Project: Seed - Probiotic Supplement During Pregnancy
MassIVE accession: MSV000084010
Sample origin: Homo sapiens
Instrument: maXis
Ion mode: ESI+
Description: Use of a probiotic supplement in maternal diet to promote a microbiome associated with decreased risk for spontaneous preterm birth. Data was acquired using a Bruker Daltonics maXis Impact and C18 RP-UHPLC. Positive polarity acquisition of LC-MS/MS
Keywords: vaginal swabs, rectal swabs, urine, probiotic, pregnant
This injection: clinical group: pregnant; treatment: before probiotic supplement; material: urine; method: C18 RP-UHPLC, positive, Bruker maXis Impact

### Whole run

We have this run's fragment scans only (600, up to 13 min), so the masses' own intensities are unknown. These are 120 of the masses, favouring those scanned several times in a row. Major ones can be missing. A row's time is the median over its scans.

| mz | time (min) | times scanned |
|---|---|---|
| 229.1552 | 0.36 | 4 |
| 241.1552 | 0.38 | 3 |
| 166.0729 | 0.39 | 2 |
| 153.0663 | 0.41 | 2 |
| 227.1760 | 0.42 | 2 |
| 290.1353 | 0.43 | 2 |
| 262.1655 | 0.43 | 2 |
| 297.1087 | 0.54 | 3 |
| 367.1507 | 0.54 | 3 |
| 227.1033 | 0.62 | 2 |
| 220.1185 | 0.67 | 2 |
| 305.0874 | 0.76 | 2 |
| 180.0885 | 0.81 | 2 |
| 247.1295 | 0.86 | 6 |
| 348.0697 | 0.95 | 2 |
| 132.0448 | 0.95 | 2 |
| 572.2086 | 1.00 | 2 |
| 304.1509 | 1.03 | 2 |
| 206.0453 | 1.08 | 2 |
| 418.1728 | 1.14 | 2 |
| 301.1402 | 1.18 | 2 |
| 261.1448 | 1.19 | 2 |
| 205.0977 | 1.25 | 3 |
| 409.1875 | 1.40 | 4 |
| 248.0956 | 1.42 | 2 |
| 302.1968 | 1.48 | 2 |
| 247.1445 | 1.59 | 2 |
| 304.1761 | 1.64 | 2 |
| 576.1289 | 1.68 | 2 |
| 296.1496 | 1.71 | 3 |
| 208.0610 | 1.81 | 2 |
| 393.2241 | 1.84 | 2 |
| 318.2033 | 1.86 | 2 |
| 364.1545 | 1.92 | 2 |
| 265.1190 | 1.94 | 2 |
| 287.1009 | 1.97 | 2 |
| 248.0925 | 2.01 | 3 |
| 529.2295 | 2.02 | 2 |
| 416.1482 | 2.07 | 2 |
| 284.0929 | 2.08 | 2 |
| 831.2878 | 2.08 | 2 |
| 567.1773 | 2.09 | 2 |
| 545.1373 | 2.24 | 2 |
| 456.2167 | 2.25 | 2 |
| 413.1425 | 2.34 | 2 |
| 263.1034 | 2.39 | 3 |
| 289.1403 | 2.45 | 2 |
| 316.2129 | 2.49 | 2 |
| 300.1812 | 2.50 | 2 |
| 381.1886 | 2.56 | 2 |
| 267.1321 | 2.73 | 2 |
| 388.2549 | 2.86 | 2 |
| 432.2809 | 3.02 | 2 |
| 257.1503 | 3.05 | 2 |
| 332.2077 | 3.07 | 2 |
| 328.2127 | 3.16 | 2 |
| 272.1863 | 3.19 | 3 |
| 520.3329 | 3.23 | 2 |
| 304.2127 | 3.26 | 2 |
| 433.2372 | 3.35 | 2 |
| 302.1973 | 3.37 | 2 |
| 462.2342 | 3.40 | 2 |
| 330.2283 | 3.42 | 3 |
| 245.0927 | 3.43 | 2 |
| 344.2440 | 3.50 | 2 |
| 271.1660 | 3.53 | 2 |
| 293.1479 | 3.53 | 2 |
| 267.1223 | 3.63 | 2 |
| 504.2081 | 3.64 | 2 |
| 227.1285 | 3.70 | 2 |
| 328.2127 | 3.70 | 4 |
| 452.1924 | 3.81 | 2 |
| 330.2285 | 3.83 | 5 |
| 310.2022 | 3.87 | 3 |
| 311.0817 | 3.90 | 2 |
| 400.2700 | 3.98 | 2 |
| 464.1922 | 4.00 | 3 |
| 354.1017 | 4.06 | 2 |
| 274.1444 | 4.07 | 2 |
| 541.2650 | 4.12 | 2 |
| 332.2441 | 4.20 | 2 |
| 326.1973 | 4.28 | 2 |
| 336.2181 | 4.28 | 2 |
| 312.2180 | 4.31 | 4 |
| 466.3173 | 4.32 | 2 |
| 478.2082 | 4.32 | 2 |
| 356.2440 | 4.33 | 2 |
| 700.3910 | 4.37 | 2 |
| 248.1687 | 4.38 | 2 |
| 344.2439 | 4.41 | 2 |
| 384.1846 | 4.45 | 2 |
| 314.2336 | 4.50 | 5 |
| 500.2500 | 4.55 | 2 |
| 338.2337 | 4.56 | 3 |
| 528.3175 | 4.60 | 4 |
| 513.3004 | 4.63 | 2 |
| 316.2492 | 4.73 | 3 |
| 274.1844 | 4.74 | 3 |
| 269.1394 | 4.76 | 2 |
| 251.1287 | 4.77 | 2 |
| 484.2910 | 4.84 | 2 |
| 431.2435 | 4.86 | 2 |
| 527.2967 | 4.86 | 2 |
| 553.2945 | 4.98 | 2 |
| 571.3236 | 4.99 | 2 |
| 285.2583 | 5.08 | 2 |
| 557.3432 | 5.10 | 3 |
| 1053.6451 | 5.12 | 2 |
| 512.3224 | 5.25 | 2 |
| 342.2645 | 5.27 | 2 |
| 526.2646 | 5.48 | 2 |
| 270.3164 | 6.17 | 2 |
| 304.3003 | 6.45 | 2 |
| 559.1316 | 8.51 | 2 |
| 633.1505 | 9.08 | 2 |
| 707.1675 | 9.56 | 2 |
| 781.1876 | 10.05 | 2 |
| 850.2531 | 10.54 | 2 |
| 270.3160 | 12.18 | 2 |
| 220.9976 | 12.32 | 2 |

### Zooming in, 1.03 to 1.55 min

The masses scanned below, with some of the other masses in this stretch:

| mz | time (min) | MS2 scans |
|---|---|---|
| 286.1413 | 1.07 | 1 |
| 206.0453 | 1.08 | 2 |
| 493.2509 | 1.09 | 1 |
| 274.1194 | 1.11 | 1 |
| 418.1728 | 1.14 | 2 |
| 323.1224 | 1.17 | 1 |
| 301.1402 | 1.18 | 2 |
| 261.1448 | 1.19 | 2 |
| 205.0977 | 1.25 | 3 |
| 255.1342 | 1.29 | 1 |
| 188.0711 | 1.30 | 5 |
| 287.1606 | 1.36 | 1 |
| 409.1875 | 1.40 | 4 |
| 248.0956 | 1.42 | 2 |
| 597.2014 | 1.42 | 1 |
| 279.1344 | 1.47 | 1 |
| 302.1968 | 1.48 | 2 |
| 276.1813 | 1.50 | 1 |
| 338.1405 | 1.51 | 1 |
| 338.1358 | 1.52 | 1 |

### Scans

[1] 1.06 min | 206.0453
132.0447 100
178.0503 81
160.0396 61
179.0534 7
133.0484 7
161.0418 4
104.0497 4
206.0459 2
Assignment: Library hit: xanthurenic acid; C10H7NO4; [M+H]+; O=C(O)c1cc(O)c2cccc(O)c2n1.
Assigned peaks:
104.0497: C7H6N+
132.0447: C8H6NO+ (C2H2O3 lost)
160.0396: C9H6NO2+ (CH2O2 lost)
178.0503: C9H8NO3+ (CO lost)
206.0459: C10H8NO4+ (precursor)

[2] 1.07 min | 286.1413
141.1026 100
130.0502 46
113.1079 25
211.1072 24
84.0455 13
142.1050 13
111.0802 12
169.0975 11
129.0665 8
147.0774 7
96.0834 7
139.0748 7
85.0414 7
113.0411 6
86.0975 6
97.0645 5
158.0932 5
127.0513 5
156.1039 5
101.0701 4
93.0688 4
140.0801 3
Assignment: Ion formula probably C12H20N3O5+. This ion alone may not settle the call. Estimated probability 0.56.
Assigned peaks:
84.0455: C4H6NO+
86.0975: C5H12N+
97.0645: C6H9O+
111.0802: C7H11O+
113.1079: C6H13N2+
127.0513: C5H7N2O2+
129.0665: C5H9N2O2+
130.0502: C5H8NO3+
141.1026: C7H13N2O+
147.0774: C5H11N2O3+
158.0932: C6H12N3O2+
169.0975: C8H13N2O2+

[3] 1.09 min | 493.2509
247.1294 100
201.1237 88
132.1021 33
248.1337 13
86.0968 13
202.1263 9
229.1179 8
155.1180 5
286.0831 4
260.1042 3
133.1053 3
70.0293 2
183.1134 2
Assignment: Ion C20H37N4O10+, likely [2M+H]+ of C10H18N2O5; structure open. This ion alone may not settle the call. Estimated probability 0.81.
Assigned peaks:
86.0968: C5H12N+
132.1021: C6H14NO2+
155.1180: C8H15N2O+
201.1237: C9H17N2O3+
247.1294: C10H19N2O5+

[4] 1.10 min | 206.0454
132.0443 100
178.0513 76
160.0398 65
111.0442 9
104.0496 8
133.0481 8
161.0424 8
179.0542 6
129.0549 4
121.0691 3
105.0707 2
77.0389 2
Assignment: Neutral formula C10H7NO4 ([M+H]+); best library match xanthurenic acid, SMILES O=C(O)c1cc(O)c2cccc(O)c2n1. Stereochemistry is not determined.
Assigned peaks:
104.0496: C7H6N+
132.0443: C8H6NO+ (C2H2O3 lost)
160.0398: C9H6NO2+ (CH2O2 lost)
178.0513: C9H8NO3+ (CO lost)

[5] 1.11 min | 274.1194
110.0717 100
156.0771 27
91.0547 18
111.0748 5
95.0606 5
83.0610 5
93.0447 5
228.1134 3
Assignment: [M+H]+ of C14H15N3O3; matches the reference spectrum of O=C(Cc1ccccc1)NC(Cc1cnc[nH]1)C(=O)O.
Assigned peaks:
83.0610: C4H7N2+ (piece *Cc1cnc[nH]1)
91.0547: C7H7+ benzyl/tropylium
93.0447: C5H5N2+
95.0606: C5H7N2+
110.0717: C5H8N3+ histidine immonium
156.0771: C6H10N3O2+ (piece *NC(Cc1cnc[nH]1)C(=O)O)
228.1134: C13H14N3O+ (CH2O2 lost)

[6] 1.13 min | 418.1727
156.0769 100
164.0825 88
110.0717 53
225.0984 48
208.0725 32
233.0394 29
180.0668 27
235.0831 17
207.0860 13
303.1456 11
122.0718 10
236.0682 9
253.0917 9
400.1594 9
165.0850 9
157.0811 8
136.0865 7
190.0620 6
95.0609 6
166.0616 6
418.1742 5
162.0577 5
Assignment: Tentatively NC(CC(=O)O)C(=O)NC(Cc1cnc[nH]1)C(=O)NC(Cc1ccccc1)C(=O)O or a related isomer (C19H23N5O6, [M+H]+). Estimated probability 0.52.
Candidates for C19H23N5O6 [M+H]+, with the chance of each:
NC(CC(=O)O)C(=O)NC(Cc1cnc[nH]1)C(=O)NC(Cc1ccccc1)C(=O)O: 0.26
something else: 0.74
Assigned peaks:
95.0609: C5H7N2+
110.0717: C5H8N3+
122.0718: C6H8N3+
136.0865: C7H10N3+
156.0769: C6H10N3O2+
164.0825: C8H10N3O+
166.0616: C7H8N3O2+
180.0668: C9H10NO3+
190.0620: C9H8N3O2+
208.0725: C9H10N3O3+
225.0984: C9H13N4O3+
233.0394: C5H7N5O6+•
235.0831: C10H11N4O3+
236.0682: C10H10N3O4+
303.1456: C15H19N4O3+
418.1742: C19H24N5O6+ (precursor)

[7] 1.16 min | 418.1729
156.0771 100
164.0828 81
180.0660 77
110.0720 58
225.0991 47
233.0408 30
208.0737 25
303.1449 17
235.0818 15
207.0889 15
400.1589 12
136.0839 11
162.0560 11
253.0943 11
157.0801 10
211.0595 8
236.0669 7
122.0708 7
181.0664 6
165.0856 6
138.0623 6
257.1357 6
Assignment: Ion C19H24N5O6+, likely [M+H]+ of C19H23N5O6; structure open. Estimated probability 0.91.
Candidates for C19H23N5O6 [M+H]+, with the chance of each:
NC(CC(=O)O)C(=O)NC(Cc1cnc[nH]1)C(=O)NC(Cc1ccccc1)C(=O)O: 0.45
NC(CC(=O)O)C(=O)NC(Cc1ccccc1)C(=O)NC(Cc1cnc[nH]1)C(=O)O: 0.14
NC(Cc1ccccc1)C(=O)NC(CC(=O)O)C(=O)NC(Cc1cnc[nH]1)C(=O)O: 0.07
something else: 0.34
Assigned peaks:
110.0720: C5H8N3+
122.0708: C6H8N3+
156.0771: C6H10N3O2+
162.0560: C9H8NO2+
164.0828: C8H10N3O+
180.0660: C9H10NO3+
207.0889: C9H11N4O2+
208.0737: C11H12O4+•
225.0991: C9H13N4O3+
233.0408: C5H7N5O6+•
236.0669: C10H10N3O4+
253.0943: C10H13N4O4+

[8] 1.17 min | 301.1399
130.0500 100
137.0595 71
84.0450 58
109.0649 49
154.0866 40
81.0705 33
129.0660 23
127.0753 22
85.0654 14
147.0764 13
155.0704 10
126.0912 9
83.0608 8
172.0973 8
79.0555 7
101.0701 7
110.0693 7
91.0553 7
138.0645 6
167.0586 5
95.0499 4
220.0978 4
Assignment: Ion C13H21N2O6+, likely [M+H]+ of C13H20N2O6; structure open. Estimated probability 0.91. Likely class: Carboxylic acids and derivatives.
Assigned peaks:
79.0555: C6H7+
81.0705: C6H9+
83.0608: C4H7N2+
84.0450: C4H6NO+
85.0654: C5H9O+
91.0553: C7H7+
95.0499: C6H7O+
109.0649: C7H9O+
126.0912: C7H12NO+
127.0753: C7H11O2+
129.0660: C5H9N2O2+
130.0500: C5H8NO3+
137.0595: C8H9O2+
147.0764: C5H11N2O3+
154.0866: C8H12NO2+
155.0704: C8H11O3+
172.0973: C8H14NO3+
220.0978: C12H14NO3+

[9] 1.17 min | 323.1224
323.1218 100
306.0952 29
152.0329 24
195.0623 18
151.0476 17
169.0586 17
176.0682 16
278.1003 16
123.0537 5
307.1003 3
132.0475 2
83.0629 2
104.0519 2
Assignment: Elutes with scan 8, and the two masses fit one molecule, C13H20N2O6, as [M+H]+ there and [M+Na]+ here. That would make the ion C13H20N2NaO6+.
Assigned peaks:
123.0537: C4H8N2NaO+
151.0476: C5H8N2NaO2+
152.0329: C5H7NNaO3+
169.0586: C5H10N2NaO3+
176.0682: C8H11NNaO2+
195.0623: C5H11N2O6+
278.1003: C12H17NNaO5+ (CH3NO lost)
306.0952: C13H17NNaO6+ (NH3 lost)
323.1218: C13H20N2NaO6+ (precursor)

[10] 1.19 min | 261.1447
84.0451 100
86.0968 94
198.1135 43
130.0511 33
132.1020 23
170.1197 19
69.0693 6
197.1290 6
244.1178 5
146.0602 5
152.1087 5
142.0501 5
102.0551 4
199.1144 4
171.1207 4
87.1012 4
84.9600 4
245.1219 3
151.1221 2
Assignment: C11H20N2O5, seen as [M+H]+. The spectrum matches gamma-Glutamylleucine, CC(C)CC(NC(=O)CCC(N)C(=O)O)C(=O)O (MSI level 2). A positional isomer or stereoisomer could give the same spectrum.
Assigned peaks:
69.0693: C5H9+
84.0451: C4H6NO+
86.0968: C5H12N+
130.0511: C5H8NO3+
132.1020: C6H14NO2+
142.0501: C6H8NO3+
197.1290: C10H17N2O2+ (CH2O2 + H2O lost)
198.1135: C10H16NO3+ (CH5NO2 lost)

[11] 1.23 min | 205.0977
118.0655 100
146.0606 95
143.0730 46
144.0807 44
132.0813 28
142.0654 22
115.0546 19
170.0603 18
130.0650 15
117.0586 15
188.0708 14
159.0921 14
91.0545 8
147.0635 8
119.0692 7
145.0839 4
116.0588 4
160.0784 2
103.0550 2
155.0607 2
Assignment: [M+H]+ of Tryptophan (C11H12N2O2); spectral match. NC(Cc1c[nH]c2ccccc12)C(=O)O.
Assigned peaks:
91.0545: C7H7+
115.0546: C9H7+ (C2H6N2O2 lost)
117.0586: C8H7N+•
118.0655: C8H8N+ (piece *c1c[nH]c2ccccc12)
130.0650: C9H8N+ indolylmethyl (quinolinium)
132.0813: C9H10N+ (piece *Cc1c[nH]c2ccccc12)
142.0654: C10H8N+ (CH5NO2 lost)
143.0730: C10H9N+•
144.0807: C10H10N+ (CH3NO2 lost)
146.0606: C9H8NO+ (C2H5NO lost)
159.0921: C10H11N2+ tryptophan immonium
170.0603: C11H8NO+ (H2O + NH3 lost)
188.0708: C11H10NO2+ (NH3 lost)

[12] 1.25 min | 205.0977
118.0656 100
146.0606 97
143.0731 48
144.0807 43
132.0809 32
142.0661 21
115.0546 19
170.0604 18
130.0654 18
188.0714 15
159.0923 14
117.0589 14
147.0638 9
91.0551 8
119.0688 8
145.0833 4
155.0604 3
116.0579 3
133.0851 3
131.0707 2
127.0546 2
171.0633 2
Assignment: C11H12N2O2, seen as [M+H]+. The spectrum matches Tryptophan, NC(Cc1c[nH]c2ccccc12)C(=O)O (MSI level 2).
Assigned peaks:
91.0551: C7H7+
115.0546: C9H7+ (C2H6N2O2 lost)
118.0656: C8H8N+ (piece *c1c[nH]c2ccccc12)
127.0546: C10H7+ (CH6N2O2 lost)
130.0654: C9H8N+ indolylmethyl (quinolinium)
132.0809: C9H10N+ (piece *Cc1c[nH]c2ccccc12)
142.0661: C10H8N+ (CH5NO2 lost)
143.0731: C10H9N+•
144.0807: C10H10N+ (CH3NO2 lost)
146.0606: C9H8NO+ (C2H5NO lost)
159.0923: C10H11N2+ tryptophan immonium
170.0604: C11H8NO+ (H2O + NH3 lost)
188.0714: C11H10NO2+ (NH3 lost)

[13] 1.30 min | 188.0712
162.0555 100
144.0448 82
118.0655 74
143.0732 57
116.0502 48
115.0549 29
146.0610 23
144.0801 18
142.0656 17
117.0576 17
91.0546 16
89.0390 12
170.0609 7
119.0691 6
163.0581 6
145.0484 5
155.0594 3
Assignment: Appears at about the same time as scan 11, and together they fit one molecule, C11H12N2O2, as [M+H]+ there and [M+H-NH3]+ here. The ion is then C11H10NO2+.
Assigned peaks:
89.0390: C7H5+ (C4H5NO2 lost)
116.0502: C8H6N+ (C3H4O2 lost)
117.0576: C8H7N+•
118.0655: C8H8N+ (C3H2O2 lost)
144.0448: C9H6NO+ (C2H4O lost)
146.0610: C9H8NO+ (C2H2O lost)
162.0555: C9H8NO2+ (C2H2 lost)

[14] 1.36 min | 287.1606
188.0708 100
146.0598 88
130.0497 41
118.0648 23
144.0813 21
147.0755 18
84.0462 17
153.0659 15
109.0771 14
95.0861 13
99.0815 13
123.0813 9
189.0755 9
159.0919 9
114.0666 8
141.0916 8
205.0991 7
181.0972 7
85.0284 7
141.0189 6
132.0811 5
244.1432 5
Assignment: Ion C13H23N2O5+, likely [M+H]+ of C13H22N2O5; structure open. Estimated probability 0.93. Likely class: Carboxylic acids and derivatives.
Assigned peaks:
85.0284: C4H5O2+
95.0861: C7H11+
99.0815: C6H11O+
109.0771: C6H9N2+
118.0648: C8H8N+
123.0813: C8H11O+
130.0497: C5H8NO3+
132.0811: C9H10N+
141.0189: C6H5O4+
141.0916: C8H13O2+
144.0813: C10H10N+
146.0598: C9H8NO+
153.0659: C7H9N2O2+
159.0919: C10H11N2+
181.0972: C9H13N2O2+
188.0708: C11H10NO2+

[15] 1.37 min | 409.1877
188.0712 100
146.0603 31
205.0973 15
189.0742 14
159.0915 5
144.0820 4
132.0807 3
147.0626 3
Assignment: Composition C22H25N4O4+; not identified further. Estimated probability 0.99.
Assigned peaks:
144.0820: C10H10N+
146.0603: C9H8NO+
159.0915: C10H11N2+
188.0712: C11H10NO2+
205.0973: C11H13N2O2+

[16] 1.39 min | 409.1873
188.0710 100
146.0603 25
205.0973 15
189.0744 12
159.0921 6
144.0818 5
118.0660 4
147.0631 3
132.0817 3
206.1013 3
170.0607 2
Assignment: Composition C22H25N4O4+; not identified further. Estimated probability 0.99.
Assigned peaks:
144.0818: C10H10N+
146.0603: C9H8NO+
159.0921: C10H11N2+
188.0710: C11H10NO2+
205.0973: C11H13N2O2+

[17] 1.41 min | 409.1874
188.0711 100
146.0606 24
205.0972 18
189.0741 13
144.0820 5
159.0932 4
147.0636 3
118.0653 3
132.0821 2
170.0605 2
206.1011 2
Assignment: Composition C22H25N4O4+; not identified further. Estimated probability 0.99.
Assigned peaks:
144.0820: C10H10N+
146.0606: C9H8NO+
159.0932: C10H11N2+
188.0711: C11H10NO2+
205.0972: C11H13N2O2+

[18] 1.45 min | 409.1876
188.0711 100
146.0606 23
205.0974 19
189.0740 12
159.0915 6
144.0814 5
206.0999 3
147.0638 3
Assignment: Composition C22H25N4O4+; not identified further. Estimated probability 0.99.
Assigned peaks:
144.0814: C10H10N+
146.0606: C9H8NO+
159.0915: C10H11N2+
188.0711: C11H10NO2+
205.0974: C11H13N2O2+

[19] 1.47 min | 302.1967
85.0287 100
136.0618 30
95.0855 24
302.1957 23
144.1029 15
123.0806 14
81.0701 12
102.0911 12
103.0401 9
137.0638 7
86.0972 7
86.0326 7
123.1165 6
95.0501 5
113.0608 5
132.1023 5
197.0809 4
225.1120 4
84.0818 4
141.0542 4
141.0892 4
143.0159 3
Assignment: Level 3: CAR 8:1;O | C15H27NO5 | [M+H]+.
Assigned peaks:
81.0701: C6H9+
84.0818: C5H10N+
85.0287: C4H5O2+
86.0972: C5H12N+
95.0501: C6H7O+
95.0855: C7H11+
102.0911: C5H12NO+
103.0401: C4H7O3+
113.0608: C6H9O2+
123.0806: C8H11O+
123.1165: C9H15+
132.1023: C6H14NO2+
136.0618: C4H10NO4+
141.0542: C7H9O3+
144.1029: C7H14NO2+
225.1120: C12H17O4+
302.1957: C15H28NO5+ (precursor)

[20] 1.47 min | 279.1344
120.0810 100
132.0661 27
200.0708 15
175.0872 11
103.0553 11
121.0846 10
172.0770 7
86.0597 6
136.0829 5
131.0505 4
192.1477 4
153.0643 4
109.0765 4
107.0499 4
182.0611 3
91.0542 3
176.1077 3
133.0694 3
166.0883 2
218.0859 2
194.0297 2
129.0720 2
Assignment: Ion C14H19N2O4+, likely [M+H]+ of C14H18N2O4; structure open. Estimated probability 0.95. Likely class: Carboxylic acids and derivatives.
Assigned peaks:
86.0597: C4H8NO+
103.0553: C8H7+
120.0810: C8H10N+
131.0505: C9H7O+
132.0661: C5H10NO3+
172.0770: C11H10NO+
175.0872: C10H11N2O+
200.0708: C12H10NO2+

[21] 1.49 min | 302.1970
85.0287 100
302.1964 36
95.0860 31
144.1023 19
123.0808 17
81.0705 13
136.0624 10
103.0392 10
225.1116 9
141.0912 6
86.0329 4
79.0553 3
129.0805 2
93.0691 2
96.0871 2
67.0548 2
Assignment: Lipid: CAR 8:1;O (C15H27NO5, [M+H]+).
Assigned peaks:
81.0705: C6H9+
85.0287: C4H5O2+
95.0860: C7H11+
103.0392: C4H7O3+
123.0808: C8H11O+
141.0912: C8H13O2+
144.1023: C7H14NO2+
302.1964: C15H28NO5+ (precursor)

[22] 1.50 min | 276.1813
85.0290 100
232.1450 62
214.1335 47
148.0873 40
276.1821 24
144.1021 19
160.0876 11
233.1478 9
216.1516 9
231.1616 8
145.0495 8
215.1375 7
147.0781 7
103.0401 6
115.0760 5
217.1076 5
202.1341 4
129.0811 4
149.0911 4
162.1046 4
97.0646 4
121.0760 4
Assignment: Lipid: CAR 6:0;O (C13H25NO5, [M+H]+). The places of the oxygens and of any double bond are not determined.
Assigned peaks:
85.0290: C4H5O2+
103.0401: C4H7O3+
115.0760: C6H11O2+
144.1021: C7H14NO2+
145.0495: C6H9O4+
217.1076: C10H17O5+ (C3H9N lost)
276.1821: C13H26NO5+ (precursor)

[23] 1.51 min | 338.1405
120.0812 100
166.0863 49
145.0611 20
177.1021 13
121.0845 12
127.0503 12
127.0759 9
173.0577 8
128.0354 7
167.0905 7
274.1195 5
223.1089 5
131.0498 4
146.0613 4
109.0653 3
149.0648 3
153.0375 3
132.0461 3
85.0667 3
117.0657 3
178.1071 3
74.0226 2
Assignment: Fragments with one fitting formula: 127.0759 C7H11O2+, 127.0503 C5H7N2O2+, 120.0812 C8H10N+.

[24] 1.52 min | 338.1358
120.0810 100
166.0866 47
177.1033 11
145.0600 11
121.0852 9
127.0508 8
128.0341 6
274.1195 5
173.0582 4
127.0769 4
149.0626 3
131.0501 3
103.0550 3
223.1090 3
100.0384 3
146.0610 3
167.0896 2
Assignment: Tentatively Asp-Gly-Phe, NC(CC(=O)O)C(=O)NCC(=O)NC(Cc1ccccc1)C(=O)O or a related isomer (C15H19N3O6, [M+H]+). Estimated probability 0.51.
Candidates for C15H19N3O6 [M+H]+, with the chance of each:
Asp-Gly-Phe, NC(CC(=O)O)C(=O)NCC(=O)NC(Cc1ccccc1)C(=O)O: 0.22
something else: 0.78
Assigned peaks:
120.0810: C8H10N+
127.0508: C5H7N2O2+
128.0341: C5H6NO3+
166.0866: C9H12NO2+
177.1033: C10H13N2O+
274.1195: C14H16N3O3+ (CH2O2 + H2O lost)

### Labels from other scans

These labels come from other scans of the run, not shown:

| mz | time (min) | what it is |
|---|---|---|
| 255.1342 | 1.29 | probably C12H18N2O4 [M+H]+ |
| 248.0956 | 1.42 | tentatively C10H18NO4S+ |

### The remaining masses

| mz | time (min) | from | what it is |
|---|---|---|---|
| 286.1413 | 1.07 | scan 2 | tentatively C12H20N3O5+ |
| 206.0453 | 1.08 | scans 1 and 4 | putatively xanthurenic acid, C10H7NO4 [M+H]+ |
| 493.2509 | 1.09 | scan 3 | probably C10H18N2O5 [2M+H]+ |
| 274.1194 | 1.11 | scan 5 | putatively O=C(Cc1ccccc1)NC(Cc1cnc[nH]1)C(=O)O, C14H15N3O3 [M+H]+ |
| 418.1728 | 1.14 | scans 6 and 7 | tentatively NC(CC(=O)O)C(=O)NC(Cc1cnc[nH]1)C(=O)NC(Cc1ccccc1)C(=O)O or an isomer, C19H23N5O6 [M+H]+ |
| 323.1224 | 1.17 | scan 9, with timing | probably [M+Na]+ of the molecule that gives 301.1402 (C13H20N2O6) |
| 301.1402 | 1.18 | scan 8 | probably C13H20N2O6 [M+H]+ |
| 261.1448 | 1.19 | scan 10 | putatively gamma-Glutamylleucine or an isomer, C11H20N2O5 [M+H]+ |
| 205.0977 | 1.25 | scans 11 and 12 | putatively Tryptophan, C11H12N2O2 [M+H]+ |
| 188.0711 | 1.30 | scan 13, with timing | probably [M+H-NH3]+ of the molecule that gives 205.0977 (putatively Tryptophan) |
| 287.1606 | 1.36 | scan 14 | probably C13H22N2O5 [M+H]+ |
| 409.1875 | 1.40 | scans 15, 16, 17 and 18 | C22H25N4O4+ |
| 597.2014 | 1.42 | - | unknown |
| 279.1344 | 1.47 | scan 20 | probably C14H18N2O4 [M+H]+ |
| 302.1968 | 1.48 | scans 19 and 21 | CAR 8:1;O, C15H27NO5 [M+H]+ |
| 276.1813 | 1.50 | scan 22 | CAR 6:0;O, C13H25NO5 [M+H]+ |
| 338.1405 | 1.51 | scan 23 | unknown |
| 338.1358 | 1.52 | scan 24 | tentatively Asp-Gly-Phe or an isomer, C15H19N3O6 [M+H]+ |

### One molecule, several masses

- At 1.18 min, 2 masses probably come from one molecule, C13H20N2O6: 301.1402 [M+H]+ and 323.1224 [M+Na]+.
- At 1.25 min, 2 masses probably come from one molecule, putatively Tryptophan (C11H12N2O2): 205.0977 [M+H]+ and 188.0711 [M+H-NH3]+.